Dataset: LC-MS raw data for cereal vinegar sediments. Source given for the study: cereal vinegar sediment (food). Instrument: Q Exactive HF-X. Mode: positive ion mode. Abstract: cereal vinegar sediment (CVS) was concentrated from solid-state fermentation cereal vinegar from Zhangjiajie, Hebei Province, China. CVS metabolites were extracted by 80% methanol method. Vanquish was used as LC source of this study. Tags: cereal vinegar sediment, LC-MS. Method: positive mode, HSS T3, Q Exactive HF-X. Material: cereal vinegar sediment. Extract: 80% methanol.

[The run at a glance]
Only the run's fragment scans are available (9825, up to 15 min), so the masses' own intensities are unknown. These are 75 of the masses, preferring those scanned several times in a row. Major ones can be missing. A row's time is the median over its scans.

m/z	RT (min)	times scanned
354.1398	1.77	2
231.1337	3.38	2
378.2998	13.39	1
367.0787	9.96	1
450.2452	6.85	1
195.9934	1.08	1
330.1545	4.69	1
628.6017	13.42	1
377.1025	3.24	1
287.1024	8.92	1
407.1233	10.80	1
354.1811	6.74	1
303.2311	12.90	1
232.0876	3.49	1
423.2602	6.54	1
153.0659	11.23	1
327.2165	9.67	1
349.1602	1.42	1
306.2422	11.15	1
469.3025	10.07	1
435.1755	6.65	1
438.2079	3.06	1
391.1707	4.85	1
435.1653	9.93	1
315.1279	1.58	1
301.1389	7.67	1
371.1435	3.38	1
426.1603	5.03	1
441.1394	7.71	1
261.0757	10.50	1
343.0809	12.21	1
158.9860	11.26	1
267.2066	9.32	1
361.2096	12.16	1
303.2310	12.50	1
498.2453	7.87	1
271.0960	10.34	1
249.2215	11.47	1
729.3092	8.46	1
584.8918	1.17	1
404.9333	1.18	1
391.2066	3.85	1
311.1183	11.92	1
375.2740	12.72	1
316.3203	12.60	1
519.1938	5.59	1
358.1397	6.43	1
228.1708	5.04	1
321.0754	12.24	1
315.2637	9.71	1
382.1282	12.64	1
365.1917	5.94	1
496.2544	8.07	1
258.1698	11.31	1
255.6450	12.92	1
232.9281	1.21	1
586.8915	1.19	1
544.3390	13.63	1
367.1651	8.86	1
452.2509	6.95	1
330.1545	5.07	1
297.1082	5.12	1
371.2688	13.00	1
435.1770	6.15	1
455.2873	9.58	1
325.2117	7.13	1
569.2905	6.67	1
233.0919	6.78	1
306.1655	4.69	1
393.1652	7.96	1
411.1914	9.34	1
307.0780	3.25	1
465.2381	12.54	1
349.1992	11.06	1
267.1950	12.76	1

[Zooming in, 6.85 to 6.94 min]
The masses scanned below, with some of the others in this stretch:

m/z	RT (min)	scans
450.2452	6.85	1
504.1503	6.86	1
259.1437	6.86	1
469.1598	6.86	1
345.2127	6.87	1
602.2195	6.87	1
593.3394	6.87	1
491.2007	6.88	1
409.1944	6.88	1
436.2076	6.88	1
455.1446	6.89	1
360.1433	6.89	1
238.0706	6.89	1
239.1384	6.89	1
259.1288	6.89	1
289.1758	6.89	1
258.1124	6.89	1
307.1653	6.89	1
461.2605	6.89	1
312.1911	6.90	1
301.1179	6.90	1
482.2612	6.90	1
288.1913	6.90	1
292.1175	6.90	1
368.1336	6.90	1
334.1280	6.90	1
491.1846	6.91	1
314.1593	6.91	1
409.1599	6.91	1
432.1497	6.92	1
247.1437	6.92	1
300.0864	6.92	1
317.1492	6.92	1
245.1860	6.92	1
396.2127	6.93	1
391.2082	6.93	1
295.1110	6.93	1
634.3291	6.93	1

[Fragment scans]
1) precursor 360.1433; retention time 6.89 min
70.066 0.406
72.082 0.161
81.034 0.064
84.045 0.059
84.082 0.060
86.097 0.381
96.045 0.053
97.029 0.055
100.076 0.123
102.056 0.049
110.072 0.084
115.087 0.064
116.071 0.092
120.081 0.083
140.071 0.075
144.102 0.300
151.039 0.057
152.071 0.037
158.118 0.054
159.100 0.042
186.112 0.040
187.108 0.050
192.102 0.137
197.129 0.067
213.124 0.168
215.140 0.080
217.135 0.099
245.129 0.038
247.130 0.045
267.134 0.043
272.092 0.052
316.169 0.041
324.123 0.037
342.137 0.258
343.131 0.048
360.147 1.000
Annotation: Small ions: 152.071 C8H10NO2+, 144.102 C7H14NO2+, 140.071 C7H10NO2+, 120.081 C8H10N+, 116.071 C5H10NO2+, 115.087 C5H11N2O+, 110.072 C5H8N3+, 102.056 C4H8NO2+, 100.076 C5H10NO+, 97.029 C5H5O2+, 96.045 C5H6NO+, 86.097 C5H12N+, 84.082 C5H10N+, 84.045 C4H6NO+, 81.034 C5H5O+, 72.082 C4H10N+, 70.066 C4H8N+. Often a marker: 120.081 (phenylalanine immonium), 110.072 (histidine immonium), 86.097 (leucine or isoleucine immonium); isomers are possible.

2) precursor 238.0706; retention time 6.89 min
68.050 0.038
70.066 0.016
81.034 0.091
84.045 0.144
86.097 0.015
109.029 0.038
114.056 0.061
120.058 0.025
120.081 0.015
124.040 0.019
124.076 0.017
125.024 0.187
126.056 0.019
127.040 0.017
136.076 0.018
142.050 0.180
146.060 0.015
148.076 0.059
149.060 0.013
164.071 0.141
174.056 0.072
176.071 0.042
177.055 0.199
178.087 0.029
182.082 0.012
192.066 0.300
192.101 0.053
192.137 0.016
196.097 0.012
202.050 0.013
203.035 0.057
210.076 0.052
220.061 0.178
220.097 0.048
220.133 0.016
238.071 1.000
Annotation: The ion is C11H12NO5+.
Annotated peaks:
  68.050 C4H6N+
  70.066 C4H8N+
  81.034 C5H5O+
  84.045 C4H6NO+
  109.029 C6H5O2+
  114.056 C5H8NO2+
  120.081 C8H10N+
  124.040 C6H6NO2+
  124.076 C7H10NO+
  125.024 C6H5O3+
  126.056 C6H8NO2+
  127.040 C6H7O3+
  136.076 C8H10NO+
  142.050 C6H8NO3+ (loss of C5H4O2)
  146.060 C9H8NO+ (loss of C2H4O4)
  148.076 C9H10NO+ (loss of C2H2O4)
  149.060 C9H9O2+ (loss of C2H3NO3)
  164.071 C9H10NO2+ (loss of C2H2O3)
  174.056 C10H8NO2+ (loss of CH2O2 + H2O)
  176.071 C10H10NO2+ (loss of CH2O3)
  177.055 C10H9O3+ (loss of CH3NO2)
  182.082 C9H12NO3+ (loss of C2O2)
  192.066 C10H10NO3+ (loss of CH2O2)
  202.050 C11H8NO3+ (loss of 2 H2O)
  203.035 C11H7O4+ (loss of H2O + NH3)
  210.076 C10H12NO4+ (loss of CO)
  220.061 C11H10NO4+ (loss of H2O)
  238.071 C11H12NO5+ precursor

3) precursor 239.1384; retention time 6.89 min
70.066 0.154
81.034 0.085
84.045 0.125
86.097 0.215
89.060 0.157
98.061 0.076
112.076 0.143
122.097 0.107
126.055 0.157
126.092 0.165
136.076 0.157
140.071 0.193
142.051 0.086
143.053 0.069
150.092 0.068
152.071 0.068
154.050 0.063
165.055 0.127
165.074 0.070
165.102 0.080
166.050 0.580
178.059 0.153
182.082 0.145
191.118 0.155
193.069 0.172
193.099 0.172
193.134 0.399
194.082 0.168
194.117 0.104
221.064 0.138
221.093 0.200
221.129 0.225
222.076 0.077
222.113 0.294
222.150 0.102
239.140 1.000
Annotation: Best ion formula, uncertain: C12H19N2O3+.
Annotated peaks:
  70.066 C4H8N+
  81.034 C5H5O+
  84.045 C4H6NO+
  86.097 C5H12N+
  98.061 C5H8NO+
  112.076 C6H10NO+
  122.097 C8H12N+
  126.055 C6H8NO2+
  126.092 C7H12NO+
  136.076 C8H10NO+
  140.071 C7H10NO2+ (loss of C5H9NO)
  142.051 C6H8NO3+ (loss of C6H11N)
  150.092 C9H12NO+ (loss of C3H7NO2)
  152.071 C8H10NO2+ (loss of C4H9NO)
  154.050 C7H8NO3+ (loss of C5H11N)
  165.055 C9H9O3+ (loss of C3H10N2)
  165.102 C9H13N2O+ (loss of C3H6O2)
  166.050 C8H8NO3+ (loss of C4H11N)
  182.082 C9H12NO3+ (loss of C3H7N)
  191.118 C11H15N2O+ (loss of CH4O2)
  193.099 C10H13N2O2+ (loss of C2H6O)
  193.134 C11H17N2O+ (loss of CH2O2)
  194.082 C10H12NO3+ (loss of C2H7N)
  221.129 C12H17N2O2+ (loss of H2O)
  222.113 C12H16NO3+ (loss of NH3)
  239.140 C12H19N2O3+ precursor

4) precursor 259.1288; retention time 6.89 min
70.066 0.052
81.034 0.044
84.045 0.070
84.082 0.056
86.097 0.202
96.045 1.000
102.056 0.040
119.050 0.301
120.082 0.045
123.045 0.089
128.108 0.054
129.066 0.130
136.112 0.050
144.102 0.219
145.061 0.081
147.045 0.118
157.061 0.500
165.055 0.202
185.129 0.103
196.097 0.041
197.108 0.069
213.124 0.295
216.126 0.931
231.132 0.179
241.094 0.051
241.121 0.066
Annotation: C11H19N2O5+; most likely C11H18N2O5 as [M+H]+. No structure assigned. Class: Carboxylic acids and derivatives.
Annotated peaks:
  70.066 C4H8N+
  81.034 C5H5O+
  84.045 C4H6NO+
  84.082 C5H10N+
  86.097 C5H12N+
  96.045 C5H6NO+
  102.056 C4H8NO2+
  119.050 C8H7O+
  120.082 C8H10N+
  123.045 C7H7O2+
  128.108 C7H14NO+
  129.066 C5H9N2O2+
  136.112 C9H14N+
  144.102 C7H14NO2+
  145.061 C5H9N2O3+
  147.045 C9H7O2+
  157.061 C6H9N2O3+
  165.055 C9H9O3+
  185.129 C9H17N2O2+ (loss of C2H2O3)
  196.097 C10H14NO3+ (loss of CH5NO2)
  213.124 C10H17N2O3+ (loss of CH2O2)

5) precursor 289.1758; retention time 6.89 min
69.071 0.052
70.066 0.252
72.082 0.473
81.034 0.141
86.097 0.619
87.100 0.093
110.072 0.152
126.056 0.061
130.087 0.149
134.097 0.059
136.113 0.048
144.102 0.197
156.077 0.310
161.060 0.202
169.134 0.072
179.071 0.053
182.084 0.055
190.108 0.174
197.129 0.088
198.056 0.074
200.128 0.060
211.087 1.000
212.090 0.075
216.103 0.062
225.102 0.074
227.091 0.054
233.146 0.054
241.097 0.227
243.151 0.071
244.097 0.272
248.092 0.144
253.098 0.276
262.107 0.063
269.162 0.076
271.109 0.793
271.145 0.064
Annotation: The ion is C13H25N2O5+. A better scan would help confirm this.

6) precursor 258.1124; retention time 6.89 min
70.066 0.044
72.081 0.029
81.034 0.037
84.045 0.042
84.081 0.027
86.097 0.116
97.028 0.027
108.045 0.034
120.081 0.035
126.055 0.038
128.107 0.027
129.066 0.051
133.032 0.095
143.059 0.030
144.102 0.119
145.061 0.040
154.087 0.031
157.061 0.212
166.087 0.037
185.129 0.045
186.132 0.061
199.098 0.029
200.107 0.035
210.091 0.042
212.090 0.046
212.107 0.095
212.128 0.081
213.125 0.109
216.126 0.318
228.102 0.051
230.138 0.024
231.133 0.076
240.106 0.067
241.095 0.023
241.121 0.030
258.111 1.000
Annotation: Losses from the precursor: CH2O to 228.102, CH2O2 to 212.107. Small ions: 154.087 C8H12NO2+, 144.102 C7H14NO2+, 126.055 C6H8NO2+, 120.081 C8H10N+, 108.045 C6H6NO+, 86.097 C5H12N+, 84.081 C5H10N+, 84.045 C4H6NO+, 81.034 C5H5O+, 72.081 C4H10N+, 70.066 C4H8N+. Often a marker: 86.097 (leucine or isoleucine immonium); isomers are possible.

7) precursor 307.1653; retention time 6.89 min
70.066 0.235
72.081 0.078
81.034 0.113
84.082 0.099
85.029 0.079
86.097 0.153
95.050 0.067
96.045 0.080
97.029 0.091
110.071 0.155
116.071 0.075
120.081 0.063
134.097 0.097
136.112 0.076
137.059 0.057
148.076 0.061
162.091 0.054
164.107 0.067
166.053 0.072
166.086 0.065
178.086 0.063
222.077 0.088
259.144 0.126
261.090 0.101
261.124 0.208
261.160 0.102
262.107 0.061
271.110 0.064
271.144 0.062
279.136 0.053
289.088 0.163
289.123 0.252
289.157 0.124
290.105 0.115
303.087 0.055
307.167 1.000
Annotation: C16H23N2O4+; most likely C16H22N2O4 as [M+H]+. No structure assigned. A better scan would help confirm this.
Annotated peaks:
  70.066 C4H8N+
  72.081 C4H10N+
  81.034 C5H5O+
  84.082 C5H10N+
  85.029 C4H5O2+
  86.097 C5H12N+
  95.050 C6H7O+
  96.045 C5H6NO+
  97.029 C5H5O2+
  116.071 C5H10NO2+
  120.081 C8H10N+
  134.097 C9H12N+
  136.112 C9H14N+
  137.059 C8H9O2+
  148.076 C9H10NO+
  164.107 C10H14NO+
  166.053 C11H6N2+•
  166.086 C9H12NO2+
  178.086 C10H12NO2+
  222.077 C11H12NO4+ (loss of C5H11N)
  261.124 C14H17N2O3+ (loss of C2H6O)
  279.136 C14H19N2O4+ (loss of C2H4)
  307.167 C16H23N2O4+ precursor

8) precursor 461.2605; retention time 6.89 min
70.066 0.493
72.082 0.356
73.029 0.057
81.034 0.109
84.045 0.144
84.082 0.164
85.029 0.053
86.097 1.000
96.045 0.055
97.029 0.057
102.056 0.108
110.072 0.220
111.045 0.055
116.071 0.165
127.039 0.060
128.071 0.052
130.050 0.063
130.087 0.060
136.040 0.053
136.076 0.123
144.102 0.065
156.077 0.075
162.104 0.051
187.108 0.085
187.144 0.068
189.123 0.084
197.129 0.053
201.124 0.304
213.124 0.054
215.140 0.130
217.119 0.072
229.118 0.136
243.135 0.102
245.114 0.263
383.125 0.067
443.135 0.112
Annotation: C20H37N4O8+; most likely C20H36N4O8 as [M+H]+. No structure assigned.
Annotated peaks:
  70.066 C4H8N+
  72.082 C4H10N+
  73.029 C3H5O2+
  81.034 C5H5O+
  84.045 C4H6NO+
  84.082 C5H10N+
  85.029 C4H5O2+
  86.097 C5H12N+
  96.045 C5H6NO+
  97.029 C5H5O2+
  102.056 C4H8NO2+
  110.072 C5H8N3+
  111.045 C6H7O2+
  116.071 C5H10NO2+
  127.039 C6H7O3+
  128.071 C6H10NO2+
  130.050 C5H8NO3+
  130.087 C6H12NO2+
  136.040 C7H6NO2+
  136.076 C8H10NO+
  144.102 C7H14NO2+
  156.077 C6H10N3O2+
  162.104 C9H12N3+
  187.108 C8H15N2O3+
  187.144 C9H19N2O2+
  189.123 C8H17N2O3+
  197.129 C10H17N2O2+
  201.124 C9H17N2O3+
  213.124 C10H17N2O3+
  215.140 C10H19N2O3+
  217.119 C9H17N2O4+
  243.135 C11H19N2O4+
  245.114 C10H17N2O5+

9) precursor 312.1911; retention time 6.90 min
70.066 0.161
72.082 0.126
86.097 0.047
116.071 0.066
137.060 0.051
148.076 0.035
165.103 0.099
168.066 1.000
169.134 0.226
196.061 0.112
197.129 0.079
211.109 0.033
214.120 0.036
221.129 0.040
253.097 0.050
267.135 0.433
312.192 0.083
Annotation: C15H26N3O4+; most likely C15H25N3O4 as [M+H]+. No structure assigned.
Annotated peaks:
  70.066 C4H8N+
  72.082 C4H10N+
  86.097 C5H12N+
  116.071 C5H10NO2+
  137.060 C8H9O2+
  165.103 C9H13N2O+
  168.066 C8H10NO3+
  169.134 C9H17N2O+
  196.061 C9H10NO4+
  197.129 C10H17N2O2+
  221.129 C12H17N2O2+ (loss of C3H9NO2)
  267.135 C13H19N2O4+ (loss of C2H7N)
  312.192 C15H26N3O4+ precursor

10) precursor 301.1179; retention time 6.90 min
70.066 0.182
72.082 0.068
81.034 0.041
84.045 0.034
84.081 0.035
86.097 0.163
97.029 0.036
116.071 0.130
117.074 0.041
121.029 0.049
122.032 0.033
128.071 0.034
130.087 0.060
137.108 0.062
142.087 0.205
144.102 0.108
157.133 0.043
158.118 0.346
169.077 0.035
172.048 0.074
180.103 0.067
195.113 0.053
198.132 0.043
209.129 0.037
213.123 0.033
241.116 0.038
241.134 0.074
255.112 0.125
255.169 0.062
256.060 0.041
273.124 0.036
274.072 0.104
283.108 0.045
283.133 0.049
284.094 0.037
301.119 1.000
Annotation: Best ion formula, uncertain: C16H17N2O4+.

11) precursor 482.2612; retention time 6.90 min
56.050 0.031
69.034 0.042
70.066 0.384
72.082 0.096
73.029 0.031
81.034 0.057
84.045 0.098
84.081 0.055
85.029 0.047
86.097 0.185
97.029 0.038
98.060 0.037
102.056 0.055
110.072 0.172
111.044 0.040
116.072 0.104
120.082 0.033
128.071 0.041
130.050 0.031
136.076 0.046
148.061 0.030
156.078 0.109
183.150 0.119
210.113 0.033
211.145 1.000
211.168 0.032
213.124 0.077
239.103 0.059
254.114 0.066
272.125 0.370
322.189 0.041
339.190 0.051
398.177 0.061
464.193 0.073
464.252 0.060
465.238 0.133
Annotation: Losses from the precursor: NH3 to 465.238. Tentative formulas, best first: C22H36N5O7+, score 0.68. If right, neutral C22H35N5O7, [M+H]+. Under C22H36N5O7+: peaks explained: 465.238 C22H33N4O7+, 464.252 C22H34N5O6+, 339.190 C12H27N4O7+, 272.125 C11H18N3O5+, 254.114 C11H16N3O4+, 239.103 C11H15N2O4+, 213.124 C10H17N2O3+, 211.145 C11H19N2O2+, 183.150 C10H19N2O+, 156.078 C6H10N3O2+, 136.076 C8H10NO+, 128.071 C6H10NO2+, 116.072 C5H10NO2+, 111.044 C6H7O2+, 110.072 C5H8N3+, 102.056 C4H8NO2+, 86.097 C5H12N+, 85.029 C4H5O2+, 84.081 C5H10N+, 84.045 C4H6NO+, 81.034 C5H5O+, 72.082 C4H10N+, 70.066 C4H8N+, 69.034 C4H5O+.

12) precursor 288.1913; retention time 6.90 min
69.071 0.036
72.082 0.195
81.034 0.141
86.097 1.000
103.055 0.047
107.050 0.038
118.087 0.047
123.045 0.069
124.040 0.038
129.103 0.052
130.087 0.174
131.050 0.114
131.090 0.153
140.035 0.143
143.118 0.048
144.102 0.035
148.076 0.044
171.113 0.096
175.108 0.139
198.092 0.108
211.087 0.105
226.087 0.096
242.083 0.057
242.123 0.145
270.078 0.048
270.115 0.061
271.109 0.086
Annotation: C13H26N3O4+; most likely C13H25N3O4 as [M+H]+. No structure assigned. A better scan would help confirm this.
Annotated peaks:
  72.082 C4H10N+
  81.034 C5H5O+
  86.097 C5H12N+
  103.055 C8H7+
  118.087 C5H12NO2+
  123.045 C7H7O2+
  129.103 C6H13N2O+
  130.087 C6H12NO2+
  131.050 C9H7O+
  140.035 C6H6NO3+
  143.118 C7H15N2O+
  148.076 C9H10NO+
  171.113 C8H15N2O2+
  175.108 C7H15N2O3+
Possible structures for C13H25N3O4 [M+H]+ (probability):
  Ile-Gly-Val, CCC(C)C(N)C(=O)NCC(=O)NC(C(=O)O)C(C)C: 45%
  Leu-Gly-Val, CC(C)CC(N)C(=O)NCC(=O)NC(C(=O)O)C(C)C: 5%
  none of these: 50%

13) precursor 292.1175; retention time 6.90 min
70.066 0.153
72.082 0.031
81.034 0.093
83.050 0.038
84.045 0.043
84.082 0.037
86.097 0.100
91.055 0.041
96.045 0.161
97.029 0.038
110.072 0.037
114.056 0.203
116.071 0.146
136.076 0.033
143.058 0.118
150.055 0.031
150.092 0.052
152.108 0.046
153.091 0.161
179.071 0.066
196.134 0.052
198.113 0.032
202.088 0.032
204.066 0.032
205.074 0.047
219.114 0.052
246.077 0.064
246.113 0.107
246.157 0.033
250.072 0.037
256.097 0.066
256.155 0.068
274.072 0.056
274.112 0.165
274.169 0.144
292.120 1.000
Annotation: Best ion formula, uncertain: C15H18NO5+. A better scan would help confirm this.
Annotated peaks:
  70.066 C4H8N+
  72.082 C4H10N+
  81.034 C5H5O+
  83.050 C5H7O+
  84.045 C4H6NO+
  84.082 C5H10N+
  86.097 C5H12N+
  91.055 C7H7+
  96.045 C5H6NO+
  97.029 C5H5O2+
  114.056 C5H8NO2+
  116.071 C5H10NO2+
  136.076 C8H10NO+
  150.092 C9H12NO+
  152.108 C9H14NO+
  153.091 C9H13O2+
  179.071 C10H11O3+
  202.088 C12H12NO2+ (loss of C3H6O3)
  204.066 C11H10NO3+ (loss of C4H8O2)
  205.074 C11H11NO3+•
  246.077 C13H12NO4+ (loss of C2H6O)
  246.113 C14H16NO3+ (loss of CH2O2)
  250.072 C12H12NO5+ (loss of C3H6)
  292.120 C15H18NO5+ precursor

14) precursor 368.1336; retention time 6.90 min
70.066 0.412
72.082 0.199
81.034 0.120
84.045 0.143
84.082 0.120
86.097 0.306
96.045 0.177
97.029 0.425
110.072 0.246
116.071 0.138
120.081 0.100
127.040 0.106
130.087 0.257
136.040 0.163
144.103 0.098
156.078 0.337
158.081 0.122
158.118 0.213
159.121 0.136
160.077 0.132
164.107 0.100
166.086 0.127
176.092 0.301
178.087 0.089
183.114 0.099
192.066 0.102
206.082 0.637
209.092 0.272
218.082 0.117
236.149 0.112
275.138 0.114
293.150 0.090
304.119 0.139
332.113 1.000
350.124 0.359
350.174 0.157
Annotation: The ion is C17H22NO8+.
Annotated peaks:
  70.066 C4H8N+
  72.082 C4H10N+
  81.034 C5H5O+
  84.045 C4H6NO+
  84.082 C5H10N+
  86.097 C5H12N+
  96.045 C5H6NO+
  97.029 C5H5O2+
  116.071 C5H10NO2+
  120.081 C8H10N+
  127.040 C6H7O3+
  130.087 C6H12NO2+
  136.040 C7H6NO2+
  144.103 C7H14NO2+
  158.081 C7H12NO3+
  158.118 C8H16NO2+
  160.077 C10H10NO+
  164.107 C10H14NO+
  166.086 C9H12NO2+
  176.092 C7H14NO4+
  178.087 C10H12NO2+
  192.066 C10H10NO3+
  206.082 C11H12NO3+
  218.082 C12H12NO3+
  304.119 C16H18NO5+ (loss of CH2O2 + H2O)
  332.113 C17H18NO6+ (loss of 2 H2O)
  350.124 C17H20NO7+ (loss of H2O)

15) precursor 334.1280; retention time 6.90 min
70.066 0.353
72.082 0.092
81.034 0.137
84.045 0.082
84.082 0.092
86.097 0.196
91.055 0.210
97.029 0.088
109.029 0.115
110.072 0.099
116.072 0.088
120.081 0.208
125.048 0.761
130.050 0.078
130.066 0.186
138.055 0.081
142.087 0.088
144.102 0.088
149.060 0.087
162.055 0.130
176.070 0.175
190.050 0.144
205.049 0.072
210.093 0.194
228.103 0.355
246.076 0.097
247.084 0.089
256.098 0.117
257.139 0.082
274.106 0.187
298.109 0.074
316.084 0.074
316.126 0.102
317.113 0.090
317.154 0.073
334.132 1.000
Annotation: C17H20NO6+; most likely C17H19NO6 as [M+H]+. No structure assigned.
Annotated peaks:
  70.066 C4H8N+
  72.082 C4H10N+
  81.034 C5H5O+
  84.045 C4H6NO+
  84.082 C5H10N+
  86.097 C5H12N+
  91.055 C7H7+
  97.029 C5H5O2+
  109.029 C6H5O2+
  116.072 C5H10NO2+
  120.081 C8H10N+
  125.048 C6H7NO2+•
  130.050 C5H8NO3+
  130.066 C9H8N+
  138.055 C7H8NO2+
  142.087 C7H12NO2+
  144.102 C7H14NO2+
  149.060 C9H9O2+
  162.055 C9H8NO2+
  190.050 C10H8NO3+
  210.093 C14H12NO+
  228.103 C14H14NO2+
  246.076 C13H12NO4+ (loss of C4H8O2)
  256.098 C15H14NO3+ (loss of C2H6O3)
  298.109 C17H16NO4+ (loss of 2 H2O)
  334.132 C17H20NO6+ precursor

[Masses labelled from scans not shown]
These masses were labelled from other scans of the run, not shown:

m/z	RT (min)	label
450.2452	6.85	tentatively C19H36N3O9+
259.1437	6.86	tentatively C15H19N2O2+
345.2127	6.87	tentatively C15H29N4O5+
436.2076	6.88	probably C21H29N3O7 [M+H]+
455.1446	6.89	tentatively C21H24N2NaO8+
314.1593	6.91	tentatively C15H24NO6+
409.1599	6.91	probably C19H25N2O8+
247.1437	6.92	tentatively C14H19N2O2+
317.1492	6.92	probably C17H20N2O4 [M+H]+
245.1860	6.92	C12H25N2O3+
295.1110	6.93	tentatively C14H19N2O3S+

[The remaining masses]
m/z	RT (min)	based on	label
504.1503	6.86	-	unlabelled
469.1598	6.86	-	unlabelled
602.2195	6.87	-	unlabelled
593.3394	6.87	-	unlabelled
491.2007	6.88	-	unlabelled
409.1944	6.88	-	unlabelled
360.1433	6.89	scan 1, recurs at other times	unlabelled (perhaps background, or a peak's tail)
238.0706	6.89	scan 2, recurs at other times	C11H12NO5+ (perhaps background, or a peak's tail)
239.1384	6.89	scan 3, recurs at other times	tentatively C12H19N2O3+ (perhaps background, or a peak's tail)
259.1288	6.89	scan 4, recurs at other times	probably C11H18N2O5 [M+H]+ (perhaps background, or a peak's tail)
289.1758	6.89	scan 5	probably C13H25N2O5+
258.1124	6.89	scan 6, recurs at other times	unlabelled (perhaps background, or a peak's tail)
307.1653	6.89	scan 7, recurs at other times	probably C16H22N2O4 [M+H]+ (perhaps background, or a peak's tail)
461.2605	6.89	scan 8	probably C20H36N4O8 [M+H]+
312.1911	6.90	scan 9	probably C15H25N3O4 [M+H]+
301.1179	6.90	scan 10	tentatively C16H17N2O4+
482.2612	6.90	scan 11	unlabelled
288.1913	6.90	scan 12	probably C13H25N3O4 [M+H]+
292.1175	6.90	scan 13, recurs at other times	tentatively C15H18NO5+ (perhaps background, or a peak's tail)
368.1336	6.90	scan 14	C17H22NO8+
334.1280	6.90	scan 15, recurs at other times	probably C17H19NO6 [M+H]+ (perhaps background, or a peak's tail)
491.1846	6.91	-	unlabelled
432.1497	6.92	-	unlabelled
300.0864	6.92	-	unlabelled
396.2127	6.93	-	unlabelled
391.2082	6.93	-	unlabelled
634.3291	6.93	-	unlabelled